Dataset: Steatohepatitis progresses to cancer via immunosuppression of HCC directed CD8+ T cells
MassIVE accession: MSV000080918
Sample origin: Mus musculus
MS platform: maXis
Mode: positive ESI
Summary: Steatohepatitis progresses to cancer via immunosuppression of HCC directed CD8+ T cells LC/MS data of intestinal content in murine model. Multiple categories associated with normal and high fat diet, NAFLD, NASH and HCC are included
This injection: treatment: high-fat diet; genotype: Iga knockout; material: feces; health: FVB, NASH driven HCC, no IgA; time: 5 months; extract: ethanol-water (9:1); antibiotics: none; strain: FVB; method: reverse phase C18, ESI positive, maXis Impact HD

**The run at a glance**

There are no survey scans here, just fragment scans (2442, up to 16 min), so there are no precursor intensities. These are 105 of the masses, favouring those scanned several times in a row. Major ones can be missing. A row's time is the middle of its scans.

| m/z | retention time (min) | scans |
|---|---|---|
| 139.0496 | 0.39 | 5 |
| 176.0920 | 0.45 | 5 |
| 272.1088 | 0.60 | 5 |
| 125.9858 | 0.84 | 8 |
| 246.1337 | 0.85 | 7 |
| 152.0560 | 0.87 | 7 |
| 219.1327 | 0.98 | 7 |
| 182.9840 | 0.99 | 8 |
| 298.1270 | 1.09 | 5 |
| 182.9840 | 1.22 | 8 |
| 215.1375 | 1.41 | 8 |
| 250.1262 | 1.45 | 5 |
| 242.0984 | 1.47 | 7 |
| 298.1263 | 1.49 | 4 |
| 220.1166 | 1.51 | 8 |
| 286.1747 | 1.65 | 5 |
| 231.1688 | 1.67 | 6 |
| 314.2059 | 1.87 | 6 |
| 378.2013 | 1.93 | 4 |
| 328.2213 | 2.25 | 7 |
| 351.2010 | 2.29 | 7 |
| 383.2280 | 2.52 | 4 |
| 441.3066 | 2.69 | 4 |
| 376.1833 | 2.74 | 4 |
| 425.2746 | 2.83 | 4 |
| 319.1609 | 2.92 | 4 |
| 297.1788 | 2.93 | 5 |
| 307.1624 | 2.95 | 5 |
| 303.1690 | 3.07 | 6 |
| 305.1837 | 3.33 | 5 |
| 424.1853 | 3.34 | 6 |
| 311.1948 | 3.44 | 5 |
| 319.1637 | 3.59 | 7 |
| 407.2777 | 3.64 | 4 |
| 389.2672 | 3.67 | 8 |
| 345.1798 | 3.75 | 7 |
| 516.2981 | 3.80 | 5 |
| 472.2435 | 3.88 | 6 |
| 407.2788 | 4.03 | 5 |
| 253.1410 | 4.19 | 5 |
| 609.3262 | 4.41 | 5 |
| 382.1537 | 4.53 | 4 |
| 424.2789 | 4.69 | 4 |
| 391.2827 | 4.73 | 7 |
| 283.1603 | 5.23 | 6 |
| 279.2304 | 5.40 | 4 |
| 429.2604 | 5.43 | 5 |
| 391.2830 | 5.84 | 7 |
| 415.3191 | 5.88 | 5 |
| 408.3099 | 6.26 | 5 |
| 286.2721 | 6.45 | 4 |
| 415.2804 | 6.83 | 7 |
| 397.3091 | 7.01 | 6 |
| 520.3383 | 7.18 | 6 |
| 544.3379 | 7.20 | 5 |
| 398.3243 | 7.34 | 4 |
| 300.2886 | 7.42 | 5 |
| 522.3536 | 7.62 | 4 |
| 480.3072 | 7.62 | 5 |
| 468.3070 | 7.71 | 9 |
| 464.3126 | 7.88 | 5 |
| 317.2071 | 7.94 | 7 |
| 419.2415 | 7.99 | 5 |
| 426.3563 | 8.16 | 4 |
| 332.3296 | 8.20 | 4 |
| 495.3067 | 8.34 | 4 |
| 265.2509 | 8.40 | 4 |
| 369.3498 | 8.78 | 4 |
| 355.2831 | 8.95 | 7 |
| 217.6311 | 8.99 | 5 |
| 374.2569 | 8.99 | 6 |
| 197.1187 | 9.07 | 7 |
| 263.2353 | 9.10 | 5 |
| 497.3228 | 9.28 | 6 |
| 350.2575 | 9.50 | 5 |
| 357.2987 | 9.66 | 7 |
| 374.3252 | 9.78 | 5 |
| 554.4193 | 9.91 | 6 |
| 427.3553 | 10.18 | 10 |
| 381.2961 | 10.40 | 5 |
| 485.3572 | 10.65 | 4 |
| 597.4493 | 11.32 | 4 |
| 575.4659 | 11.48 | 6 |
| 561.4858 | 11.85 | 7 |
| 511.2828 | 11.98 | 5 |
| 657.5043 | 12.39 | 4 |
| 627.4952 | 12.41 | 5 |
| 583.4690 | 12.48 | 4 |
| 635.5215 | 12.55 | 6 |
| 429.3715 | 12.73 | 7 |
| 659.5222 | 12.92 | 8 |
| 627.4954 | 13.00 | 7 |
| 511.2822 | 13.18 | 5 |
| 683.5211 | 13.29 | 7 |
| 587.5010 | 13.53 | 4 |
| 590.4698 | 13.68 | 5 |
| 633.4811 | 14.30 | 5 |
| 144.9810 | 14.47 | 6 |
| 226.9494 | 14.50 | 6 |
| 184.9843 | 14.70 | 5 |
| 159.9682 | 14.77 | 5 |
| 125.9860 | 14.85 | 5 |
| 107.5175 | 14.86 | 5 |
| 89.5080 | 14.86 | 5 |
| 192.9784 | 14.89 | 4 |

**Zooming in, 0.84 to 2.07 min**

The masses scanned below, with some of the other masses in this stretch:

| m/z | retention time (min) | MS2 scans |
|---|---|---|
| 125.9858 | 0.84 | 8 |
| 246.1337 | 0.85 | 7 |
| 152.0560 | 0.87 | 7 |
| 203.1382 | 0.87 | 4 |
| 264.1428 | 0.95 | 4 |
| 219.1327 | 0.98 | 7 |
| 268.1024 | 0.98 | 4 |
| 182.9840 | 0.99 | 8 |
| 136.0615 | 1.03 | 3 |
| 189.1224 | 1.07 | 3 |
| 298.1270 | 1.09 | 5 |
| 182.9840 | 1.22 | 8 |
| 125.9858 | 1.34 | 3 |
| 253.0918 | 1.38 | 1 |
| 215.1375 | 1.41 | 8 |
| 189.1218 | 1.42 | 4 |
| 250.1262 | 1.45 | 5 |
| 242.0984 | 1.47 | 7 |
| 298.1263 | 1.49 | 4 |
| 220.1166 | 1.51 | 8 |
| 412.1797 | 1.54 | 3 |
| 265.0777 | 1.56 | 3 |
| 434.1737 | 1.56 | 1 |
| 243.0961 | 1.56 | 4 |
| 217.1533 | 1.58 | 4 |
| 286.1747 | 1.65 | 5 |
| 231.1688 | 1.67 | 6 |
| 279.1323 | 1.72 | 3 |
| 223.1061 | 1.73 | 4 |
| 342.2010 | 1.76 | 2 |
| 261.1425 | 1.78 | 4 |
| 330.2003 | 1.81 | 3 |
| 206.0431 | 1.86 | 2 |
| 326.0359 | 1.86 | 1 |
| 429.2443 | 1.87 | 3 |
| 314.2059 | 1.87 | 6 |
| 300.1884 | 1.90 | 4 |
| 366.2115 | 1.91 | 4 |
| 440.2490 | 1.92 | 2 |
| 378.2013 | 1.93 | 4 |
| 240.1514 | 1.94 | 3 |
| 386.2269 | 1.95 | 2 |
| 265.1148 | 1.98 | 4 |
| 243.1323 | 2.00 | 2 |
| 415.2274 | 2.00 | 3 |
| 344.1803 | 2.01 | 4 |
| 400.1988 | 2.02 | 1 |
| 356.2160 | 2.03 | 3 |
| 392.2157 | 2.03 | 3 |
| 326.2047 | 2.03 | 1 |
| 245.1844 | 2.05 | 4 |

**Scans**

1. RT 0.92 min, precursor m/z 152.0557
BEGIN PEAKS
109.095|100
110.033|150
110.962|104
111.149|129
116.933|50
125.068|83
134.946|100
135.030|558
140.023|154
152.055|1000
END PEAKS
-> The ion is C5H6N5O+.
Annotated peaks: 110.033: C4H4N3O+ (loss of CH2N2); 135.030: C5H3N4O+ (loss of NH3); 152.055: C5H6N5O+ (precursor)

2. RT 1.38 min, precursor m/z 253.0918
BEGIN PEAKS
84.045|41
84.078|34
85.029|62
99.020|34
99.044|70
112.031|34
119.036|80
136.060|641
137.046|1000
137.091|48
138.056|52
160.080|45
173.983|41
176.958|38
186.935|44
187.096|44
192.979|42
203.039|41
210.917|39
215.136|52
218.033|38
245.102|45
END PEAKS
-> Likely formula C10H12N4O4 ([M+H]+, ion C10H13N4O4+).
Annotated peaks: 84.045: C4H6NO+; 85.029: C4H5O2+; 99.044: C5H7O2+; 136.060: C4H10NO4+; 137.046: C5H5N4O+
Chance of each structure for C10H12N4O4 [M+H]+: Deoxyinosine, O=c1[nH]cnc2c1ncn2C1CC(O)C(CO)O1 0.16; not listed 0.84

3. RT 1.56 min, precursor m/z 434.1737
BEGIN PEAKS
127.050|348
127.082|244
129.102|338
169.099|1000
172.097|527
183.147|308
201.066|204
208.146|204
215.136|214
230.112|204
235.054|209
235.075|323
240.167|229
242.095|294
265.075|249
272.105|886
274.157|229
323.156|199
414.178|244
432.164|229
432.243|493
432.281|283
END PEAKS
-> Candidate ion formulas, none certain: C17H28N3O10+, score 0.18.

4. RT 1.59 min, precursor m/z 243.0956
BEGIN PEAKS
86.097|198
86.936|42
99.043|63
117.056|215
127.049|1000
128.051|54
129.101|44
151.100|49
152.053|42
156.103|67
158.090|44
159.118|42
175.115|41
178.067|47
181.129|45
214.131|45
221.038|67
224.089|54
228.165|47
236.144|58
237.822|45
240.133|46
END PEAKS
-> Likely formula C10H14N2O5 ([M+H]+, ion C10H15N2O5+).
Annotated peaks: 86.097: C5H12N+; 99.043: C5H7O2+; 127.049: C5H7N2O2+; 129.101: C6H13N2O+
Chance of each structure for C10H14N2O5 [M+H]+: Thymidine, Cc1cn(C2CC(O)C(CO)O2)c(=O)[nH]c1=O 0.12; not listed 0.88

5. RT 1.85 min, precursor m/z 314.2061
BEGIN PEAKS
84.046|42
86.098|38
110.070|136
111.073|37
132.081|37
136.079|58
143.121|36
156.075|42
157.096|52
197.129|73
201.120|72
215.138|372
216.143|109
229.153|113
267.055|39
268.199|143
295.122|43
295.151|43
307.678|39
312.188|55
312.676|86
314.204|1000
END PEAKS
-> Tentative composition C15H28N3O4+.
Annotated peaks: 110.070: C5H8N3+; 132.081: C9H10N+; 156.075: C6H10N3O2+; 157.096: C7H13N2O2+; 197.129: C10H17N2O2+; 215.138: C10H19N2O3+ (loss of C5H9NO); 229.153: C11H21N2O3+ (loss of C4H7NO); 268.199: C14H26N3O2+ (loss of CH2O2); 314.204: C15H28N3O4+ (precursor)
Chance of each structure for C15H27N3O4 [M+H]+: Val-Pro-Val, CC(C)C(N)C(=O)N1CCCC1C(=O)NC(C(=O)O)C(C)C 0.12; CC(C)CC1NC(=O)C(C(C)C)NC(=O)C(C(C)O)NC1=O (in silico) 0.05; CC(C)CC(N)C(=O)NC(C)C(=O)C1CCCC1(N)C(=O)O 0.04; not listed 0.79

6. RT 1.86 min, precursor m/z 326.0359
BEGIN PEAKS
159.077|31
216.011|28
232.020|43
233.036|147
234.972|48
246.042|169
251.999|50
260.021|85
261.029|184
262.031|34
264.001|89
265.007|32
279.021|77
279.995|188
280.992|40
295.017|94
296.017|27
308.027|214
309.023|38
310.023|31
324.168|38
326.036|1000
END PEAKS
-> Likely Urothion, CSc1c(C(O)CO)sc2nc3nc(N)[nH]c(=O)c3nc12 (C11H11N5O3S2, [M+H]+).
Annotated peaks: 232.020: C7H10N3O2S2+ (loss of C4H2N2O); 246.042: C10H8N5OS+ (loss of CH4O2S); 251.999: C8H6N5OS2+ (loss of C3H6O2); 260.021: C10H6N5O2S+; 279.995: C9H6N5O2S2+ (loss of C2H6O); 308.027: C11H10N5O2S2+ (loss of H2O); 326.036: C11H12N5O3S2+ (precursor)
Chance of each structure for C11H11N5O3S2 [M+H]+: Urothion, CSc1c(C(O)CO)sc2nc3nc(N)[nH]c(=O)c3nc12 0.75; not listed 0.25

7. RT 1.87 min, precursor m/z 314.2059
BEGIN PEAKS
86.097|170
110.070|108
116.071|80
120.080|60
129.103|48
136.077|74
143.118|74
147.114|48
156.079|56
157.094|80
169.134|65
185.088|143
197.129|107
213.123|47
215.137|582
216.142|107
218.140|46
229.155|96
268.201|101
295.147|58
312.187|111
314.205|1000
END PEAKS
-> Likely formula C15H27N3O4 ([M+H]+, ion C15H28N3O4+).
Annotated peaks: 86.097: C5H12N+; 110.070: C5H8N3+; 116.071: C5H10NO2+; 120.080: C8H10N+; 129.103: C6H13N2O+; 143.118: C7H15N2O+; 156.079: C11H10N+; 169.134: C9H17N2O+; 197.129: C10H17N2O2+; 213.123: C10H17N2O3+; 215.137: C10H19N2O3+ (loss of C5H9NO); 268.201: C14H26N3O2+ (loss of CH2O2); 314.205: C15H28N3O4+ (precursor)

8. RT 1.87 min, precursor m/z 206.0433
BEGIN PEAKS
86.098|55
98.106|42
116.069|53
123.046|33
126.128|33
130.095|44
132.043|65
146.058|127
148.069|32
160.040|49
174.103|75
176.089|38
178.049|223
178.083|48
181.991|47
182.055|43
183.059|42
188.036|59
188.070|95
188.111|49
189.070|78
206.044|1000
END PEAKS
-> Tentative composition C10H8NO4+.

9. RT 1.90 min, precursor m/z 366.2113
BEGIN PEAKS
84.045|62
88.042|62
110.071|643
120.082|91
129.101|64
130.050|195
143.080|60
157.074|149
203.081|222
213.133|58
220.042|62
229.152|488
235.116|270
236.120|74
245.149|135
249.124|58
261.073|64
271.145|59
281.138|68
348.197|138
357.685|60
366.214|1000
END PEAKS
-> Tentative composition C17H28N5O4+.
Annotated peaks: 84.045: C4H6NO+; 110.071: C5H8N3+; 120.082: C8H10N+; 129.101: C6H13N2O+; 130.050: C5H8NO3+; 143.080: C6H11N2O2+; 157.074: C10H9N2+; 203.081: C11H11N2O2+; 213.133: C9H17N4O2+; 229.152: C11H21N2O3+; 235.116: C11H15N4O2+; 245.149: C11H21N2O4+; 271.145: C16H19N2O2+; 281.138: C16H17N4O+; 366.214: C17H28N5O4+ (precursor)
Chance of each structure for C17H27N5O4 [M+H]+: CC(C)CC(NC(=O)C1CCCN1C(=O)C(N)Cc1cnc[nH]1)C(=O)O 0.16; CCC(C)C(NC(=O)C1CCCN1C(=O)C(N)Cc1cnc[nH]1)C(=O)O 0.09; COC(=O)C(NC(=O)C1CCCN1C(=O)C(N)Cc1cnc[nH]1)C(C)C (in silico) 0.05; not listed 0.70

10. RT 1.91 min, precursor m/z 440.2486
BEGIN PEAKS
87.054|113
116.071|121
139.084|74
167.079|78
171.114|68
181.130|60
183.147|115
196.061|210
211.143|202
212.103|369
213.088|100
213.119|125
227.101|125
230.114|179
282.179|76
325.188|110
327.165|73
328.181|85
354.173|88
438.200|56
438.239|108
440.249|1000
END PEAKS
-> Likely formula C20H33N5O6 ([M+H]+, ion C20H34N5O6+). This scan alone may not settle the call.
Annotated peaks: 116.071: C5H10NO2+; 181.130: C5H17N4O3+; 183.147: C10H19N2O+; 211.143: C11H19N2O2+; 213.119: C5H17N4O5+; 227.101: C10H15N2O4+; 282.179: C14H24N3O3+; 327.165: C14H23N4O5+; 354.173: C15H24N5O5+ (loss of C5H10O); 440.249: C20H34N5O6+ (precursor)

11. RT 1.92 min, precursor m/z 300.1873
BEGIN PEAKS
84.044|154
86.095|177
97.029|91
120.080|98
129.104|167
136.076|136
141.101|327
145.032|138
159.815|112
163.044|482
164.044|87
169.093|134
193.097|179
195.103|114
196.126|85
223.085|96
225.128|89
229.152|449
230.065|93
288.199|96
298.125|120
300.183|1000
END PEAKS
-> By mass alone: 86.095 C5H12N+, 84.044 C4H6NO+. Commonly read as 86.095 (leucine or isoleucine immonium), 84.044 (glutamate or glutamine fragment), though other structures fit.

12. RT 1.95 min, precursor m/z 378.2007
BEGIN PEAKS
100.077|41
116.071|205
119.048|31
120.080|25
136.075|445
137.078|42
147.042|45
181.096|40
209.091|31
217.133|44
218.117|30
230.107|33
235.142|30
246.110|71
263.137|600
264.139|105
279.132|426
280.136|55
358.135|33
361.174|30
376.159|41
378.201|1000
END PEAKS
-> Tentatively Val-Tyr-Pro, CC(C)C(N)C(=O)NC(Cc1ccc(O)cc1)C(=O)N1CCCC1C(=O)O or a related isomer (C19H27N3O5, [M+H]+). Likely class: Carboxylic acids and derivatives.
Annotated peaks: 116.071: C5H10NO2+; 119.048: C8H7O+; 120.080: C8H10N+; 136.075: C8H10NO+; 147.042: C9H7O2+; 181.096: C9H13N2O2+; 209.091: C10H13N2O3+; 217.133: C13H17N2O+; 218.117: C13H16NO2+; 235.142: C13H19N2O2+; 246.110: C14H16NO3+; 263.137: C14H19N2O3+; 279.132: C14H19N2O4+ (loss of C5H9NO); 361.174: C19H25N2O5+ (loss of NH3); 378.201: C19H28N3O5+ (precursor)
Chance of each structure for C19H27N3O5 [M+H]+: Val-Tyr-Pro, CC(C)C(N)C(=O)NC(Cc1ccc(O)cc1)C(=O)N1CCCC1C(=O)O 0.13; NCCCCC(=O)NC(Cc1ccc(O)cc1)C(=O)N1CCCC1C(=O)O (in silico) 0.11; Tyr-Val-Pro, CC(C)C(NC(=O)C(N)Cc1ccc(O)cc1)C(=O)N1CCCC1C(=O)O 0.07; not listed 0.69

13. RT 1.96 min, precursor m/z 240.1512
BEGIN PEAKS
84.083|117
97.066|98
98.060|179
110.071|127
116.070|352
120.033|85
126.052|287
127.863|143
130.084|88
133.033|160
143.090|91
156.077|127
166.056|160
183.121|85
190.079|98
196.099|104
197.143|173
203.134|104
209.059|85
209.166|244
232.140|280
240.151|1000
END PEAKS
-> No confident match or formula.

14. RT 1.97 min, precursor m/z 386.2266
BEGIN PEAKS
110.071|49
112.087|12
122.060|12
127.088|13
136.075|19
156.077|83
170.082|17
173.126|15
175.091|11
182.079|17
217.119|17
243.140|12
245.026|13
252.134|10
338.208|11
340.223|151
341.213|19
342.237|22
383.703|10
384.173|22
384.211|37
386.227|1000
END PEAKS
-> Tentative composition C18H32N3O6+.
Annotated peaks: 110.071: C5H8N3+; 112.087: C5H10N3+; 122.060: C7H8NO+; 136.075: C8H10NO+; 156.077: C6H10N3O2+; 173.126: C8H17N2O2+; 182.079: C9H12NO3+; 217.119: C9H17N2O4+; 252.134: C12H18N3O3+; 338.208: C17H28N3O4+ (loss of CH4O2); 340.223: C17H30N3O4+ (loss of CH2O2); 342.237: C17H32N3O4+ (loss of CO2); 386.227: C18H32N3O6+ (precursor)

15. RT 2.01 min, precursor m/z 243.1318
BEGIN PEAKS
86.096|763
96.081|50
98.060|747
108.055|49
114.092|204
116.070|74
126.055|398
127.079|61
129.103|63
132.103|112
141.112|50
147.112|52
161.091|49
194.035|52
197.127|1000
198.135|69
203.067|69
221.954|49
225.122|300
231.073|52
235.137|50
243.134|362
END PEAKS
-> The ion is C11H19N2O4+. Likely class: Carboxylic acids and derivatives.
Annotated peaks: 86.096: C5H12N+; 96.081: C6H10N+; 98.060: C5H8NO+; 114.092: C6H12NO+; 116.070: C5H10NO2+; 126.055: C6H8NO2+; 129.103: C6H13N2O+; 147.112: C6H15N2O2+ (loss of C5H4O2); 161.091: C6H13N2O3+ (loss of C5H6O); 197.127: C10H17N2O2+ (loss of CH2O2); 225.122: C11H17N2O3+ (loss of H2O); 243.134: C11H19N2O4+ (precursor)

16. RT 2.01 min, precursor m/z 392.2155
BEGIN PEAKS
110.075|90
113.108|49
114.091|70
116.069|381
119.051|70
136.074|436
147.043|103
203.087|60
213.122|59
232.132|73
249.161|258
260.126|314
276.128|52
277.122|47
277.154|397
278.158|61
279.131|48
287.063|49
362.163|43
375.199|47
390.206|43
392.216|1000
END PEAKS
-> Tentatively Leu-Tyr-Pro, CC(C)CC(N)C(=O)NC(Cc1ccc(O)cc1)C(=O)N1CCCC1C(=O)O or a related isomer (C20H29N3O5, [M+H]+).
Annotated peaks: 113.108: C6H13N2+; 114.091: C6H12NO+; 116.069: C5H10NO2+; 136.074: C8H10NO+; 147.043: C9H7O2+; 213.122: C10H17N2O3+; 232.132: C14H18NO2+; 249.161: C19H21+; 260.126: C15H18NO3+; 277.122: C19H17O2+; 277.154: C15H21N2O3+; 279.131: C14H19N2O4+; 392.216: C20H30N3O5+ (precursor)
Chance of each structure for C20H29N3O5 [M+H]+: Leu-Tyr-Pro, CC(C)CC(N)C(=O)NC(Cc1ccc(O)cc1)C(=O)N1CCCC1C(=O)O 0.08; Ile-Tyr-Pro, CCC(C)C(N)C(=O)NC(Cc1ccc(O)cc1)C(=O)N1CCCC1C(=O)O 0.05; Tyr-Ile-Pro, CCC(C)C(NC(=O)C(N)Cc1ccc(O)cc1)C(=O)N1CCCC1C(=O)O 0.04; Tyr-Leu-Pro, CC(C)CC(NC(=O)C(N)Cc1ccc(O)cc1)C(=O)N1CCCC1C(=O)O 0.04; NCCCCCC(=O)NC(Cc1ccc(O)cc1)C(=O)N1CCCC1C(=O)O (in silico) 0.03; not listed 0.76

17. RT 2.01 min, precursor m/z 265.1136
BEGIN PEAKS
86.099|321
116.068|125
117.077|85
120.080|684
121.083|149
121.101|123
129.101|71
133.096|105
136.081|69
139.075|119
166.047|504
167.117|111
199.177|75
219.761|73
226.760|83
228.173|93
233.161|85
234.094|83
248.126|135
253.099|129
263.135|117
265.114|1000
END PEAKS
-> Tentative composition C11H18N2NaO4+. Another ion of the same compound would help confirm this.
Annotated peaks: 120.080: C8H10N+; 121.101: C9H13+; 129.101: C6H13N2O+; 133.096: C5H13N2O2+; 139.075: C8H11O2+; 166.047: C6H9NNaO3+ (loss of C5H9NO); 167.117: C9H15N2O+ (loss of C2H3NaO3); 265.114: C11H18N2NaO4+ (precursor)

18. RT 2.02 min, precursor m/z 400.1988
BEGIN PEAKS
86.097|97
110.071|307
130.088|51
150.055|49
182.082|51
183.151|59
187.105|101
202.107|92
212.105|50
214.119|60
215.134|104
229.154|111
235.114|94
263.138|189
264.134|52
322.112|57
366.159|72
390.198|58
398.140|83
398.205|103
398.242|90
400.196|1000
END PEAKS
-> Tentative composition C20H26N5O4+. This scan alone may not settle the call.
Annotated peaks: 86.097: C5H12N+; 110.071: C5H8N3+; 150.055: C8H8NO2+; 212.105: C14H14NO+; 229.154: C11H21N2O3+; 263.138: C14H19N2O3+; 400.196: C20H26N5O4+ (precursor)
Chance of each structure for C20H25N5O4 [M+H]+: NC(Cc1cnc[nH]1)C(=O)N1CCCC1C(=O)NC(Cc1ccccc1)C(=O)O 0.14; not listed 0.86

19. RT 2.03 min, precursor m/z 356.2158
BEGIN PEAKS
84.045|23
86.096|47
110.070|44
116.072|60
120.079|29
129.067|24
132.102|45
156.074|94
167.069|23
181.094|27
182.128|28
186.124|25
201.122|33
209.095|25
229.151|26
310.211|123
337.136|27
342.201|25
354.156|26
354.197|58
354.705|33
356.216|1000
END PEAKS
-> Tentative composition C17H30N3O5+. This scan alone may not settle the call.
Annotated peaks: 84.045: C4H6NO+; 86.096: C5H12N+; 110.070: C5H8N3+; 120.079: C8H10N+; 132.102: C6H14NO2+; 156.074: C6H10N3O2+; 167.069: C9H11O3+; 182.128: C9H16N3O+; 201.122: C9H17N2O3+; 209.095: C15H13O+; 229.151: C11H21N2O3+; 310.211: C16H28N3O3+ (loss of CH2O2); 342.201: C16H28N3O5+ (loss of CH2); 356.216: C17H30N3O5+ (precursor)

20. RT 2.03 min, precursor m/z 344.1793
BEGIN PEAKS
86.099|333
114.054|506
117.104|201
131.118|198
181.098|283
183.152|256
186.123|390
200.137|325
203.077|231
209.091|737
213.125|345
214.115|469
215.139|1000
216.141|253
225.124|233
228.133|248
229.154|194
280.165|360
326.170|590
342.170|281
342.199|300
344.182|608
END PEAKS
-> Tentative composition C15H26N3O6+. This scan alone may not settle the call.
Annotated peaks: 114.054: C5H8NO2+; 131.118: C6H15N2O+; 181.098: C14H13+; 186.123: C8H16N3O2+; 200.137: C9H18N3O2+; 209.091: C10H13N2O3+; 215.139: C10H19N2O3+; 225.124: C11H17N2O3+; 228.133: C10H18N3O3+; 229.154: C11H21N2O3+; 280.165: C14H22N3O3+ (loss of CH2O2 + H2O); 326.170: C15H24N3O5+ (loss of H2O); 344.182: C15H26N3O6+ (precursor)

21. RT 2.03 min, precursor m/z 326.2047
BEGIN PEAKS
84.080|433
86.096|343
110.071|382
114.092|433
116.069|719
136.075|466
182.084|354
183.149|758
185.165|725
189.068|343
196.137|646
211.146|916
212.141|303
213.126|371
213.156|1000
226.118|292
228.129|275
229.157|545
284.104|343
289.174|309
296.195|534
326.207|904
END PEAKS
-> Tentative composition C16H28N3O4+. This scan alone may not settle the call.
Annotated peaks: 84.080: C5H10N+; 86.096: C5H12N+; 110.071: C5H8N3+; 114.092: C6H12NO+; 116.069: C5H10NO2+; 136.075: C8H10NO+; 183.149: C10H19N2O+; 185.165: C10H21N2O+; 212.141: C15H18N+; 213.126: C15H17O+; 226.118: C10H16N3O3+; 296.195: C15H26N3O3+ (loss of CH2O); 326.207: C16H28N3O4+ (precursor)
Chance of each structure for C16H27N3O4 [M+H]+: Ile-Pro-Pro, CCC(C)C(N)C(=O)N1CCCC1C(=O)N1CCCC1C(=O)O 0.24; Leu-Pro-Pro, CC(C)CC(N)C(=O)N1CCCC1C(=O)N1CCCC1C(=O)O 0.21; not listed 0.55

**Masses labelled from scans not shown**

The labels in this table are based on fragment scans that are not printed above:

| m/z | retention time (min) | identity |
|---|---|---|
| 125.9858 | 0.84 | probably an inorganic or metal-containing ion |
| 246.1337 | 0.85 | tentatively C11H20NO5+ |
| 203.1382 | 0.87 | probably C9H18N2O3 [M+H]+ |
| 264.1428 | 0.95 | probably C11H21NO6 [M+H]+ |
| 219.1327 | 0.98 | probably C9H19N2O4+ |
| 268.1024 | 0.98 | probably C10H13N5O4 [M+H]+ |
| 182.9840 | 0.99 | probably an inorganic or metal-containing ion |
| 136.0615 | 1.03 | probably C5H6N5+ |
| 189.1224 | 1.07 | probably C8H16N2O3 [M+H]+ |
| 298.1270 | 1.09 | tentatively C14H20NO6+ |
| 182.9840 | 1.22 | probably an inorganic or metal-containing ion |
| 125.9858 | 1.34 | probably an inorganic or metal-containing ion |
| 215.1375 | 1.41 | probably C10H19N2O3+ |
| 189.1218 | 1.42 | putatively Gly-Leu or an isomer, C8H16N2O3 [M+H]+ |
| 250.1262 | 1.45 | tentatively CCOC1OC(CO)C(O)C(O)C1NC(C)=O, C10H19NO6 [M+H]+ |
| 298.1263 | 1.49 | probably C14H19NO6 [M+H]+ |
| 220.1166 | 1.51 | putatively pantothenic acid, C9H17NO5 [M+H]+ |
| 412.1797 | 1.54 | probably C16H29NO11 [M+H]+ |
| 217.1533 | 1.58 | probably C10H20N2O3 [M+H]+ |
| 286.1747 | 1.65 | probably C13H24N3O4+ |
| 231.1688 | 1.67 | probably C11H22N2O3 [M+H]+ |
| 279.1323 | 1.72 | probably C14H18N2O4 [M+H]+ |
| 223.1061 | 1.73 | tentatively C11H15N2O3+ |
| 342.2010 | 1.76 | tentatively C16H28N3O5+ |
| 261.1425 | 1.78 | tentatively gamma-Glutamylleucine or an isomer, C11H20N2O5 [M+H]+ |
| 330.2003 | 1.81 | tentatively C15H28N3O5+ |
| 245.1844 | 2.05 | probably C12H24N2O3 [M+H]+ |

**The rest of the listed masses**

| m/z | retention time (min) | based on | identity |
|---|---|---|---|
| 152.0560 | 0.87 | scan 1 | C5H6N5O+ |
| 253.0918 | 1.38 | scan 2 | probably C10H12N4O4 [M+H]+ |
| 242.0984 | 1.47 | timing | probably [M+Na]+ of the molecule that gives 220.1166 (putatively pantothenic acid) |
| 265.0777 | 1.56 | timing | probably [M+Na]+ of the molecule that gives 243.0961 (C10H14N2O5) |
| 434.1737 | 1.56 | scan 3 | no label |
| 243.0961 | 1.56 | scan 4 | probably C10H14N2O5 [M+H]+ |
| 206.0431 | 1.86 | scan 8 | tentatively C10H8NO4+ |
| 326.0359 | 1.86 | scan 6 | likely Urothion, C11H11N5O3S2 [M+H]+ |
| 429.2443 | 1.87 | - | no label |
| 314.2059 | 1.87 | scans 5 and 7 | probably C15H27N3O4 [M+H]+ |
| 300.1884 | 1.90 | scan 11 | no label |
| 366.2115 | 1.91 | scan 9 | tentatively C17H28N5O4+ |
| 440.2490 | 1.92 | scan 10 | probably C20H33N5O6 [M+H]+ |
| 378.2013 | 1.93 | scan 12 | tentatively Val-Tyr-Pro or an isomer, C19H27N3O5 [M+H]+ |
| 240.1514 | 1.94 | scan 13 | no label |
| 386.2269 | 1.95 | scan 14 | tentatively C18H32N3O6+ |
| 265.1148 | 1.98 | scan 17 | tentatively C11H18N2NaO4+ |
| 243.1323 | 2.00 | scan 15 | C11H19N2O4+ |
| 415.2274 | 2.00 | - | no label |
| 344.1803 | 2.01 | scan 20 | tentatively C15H26N3O6+ |
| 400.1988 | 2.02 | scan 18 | tentatively C20H26N5O4+ |
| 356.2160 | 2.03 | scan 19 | tentatively C17H30N3O5+ |
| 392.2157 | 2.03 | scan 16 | tentatively Leu-Tyr-Pro or an isomer, C20H29N3O5 [M+H]+ |
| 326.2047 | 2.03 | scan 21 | tentatively C16H28N3O4+ |

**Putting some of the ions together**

- At 1.51 min, 2 masses probably come from one molecule, putatively pantothenic acid (C9H17NO5): 220.1166 [M+H]+ and 242.0984 [M+Na]+.
- At 1.56 min, 2 masses probably come from one molecule, C10H14N2O5: 243.0961 [M+H]+ and 265.0777 [M+Na]+.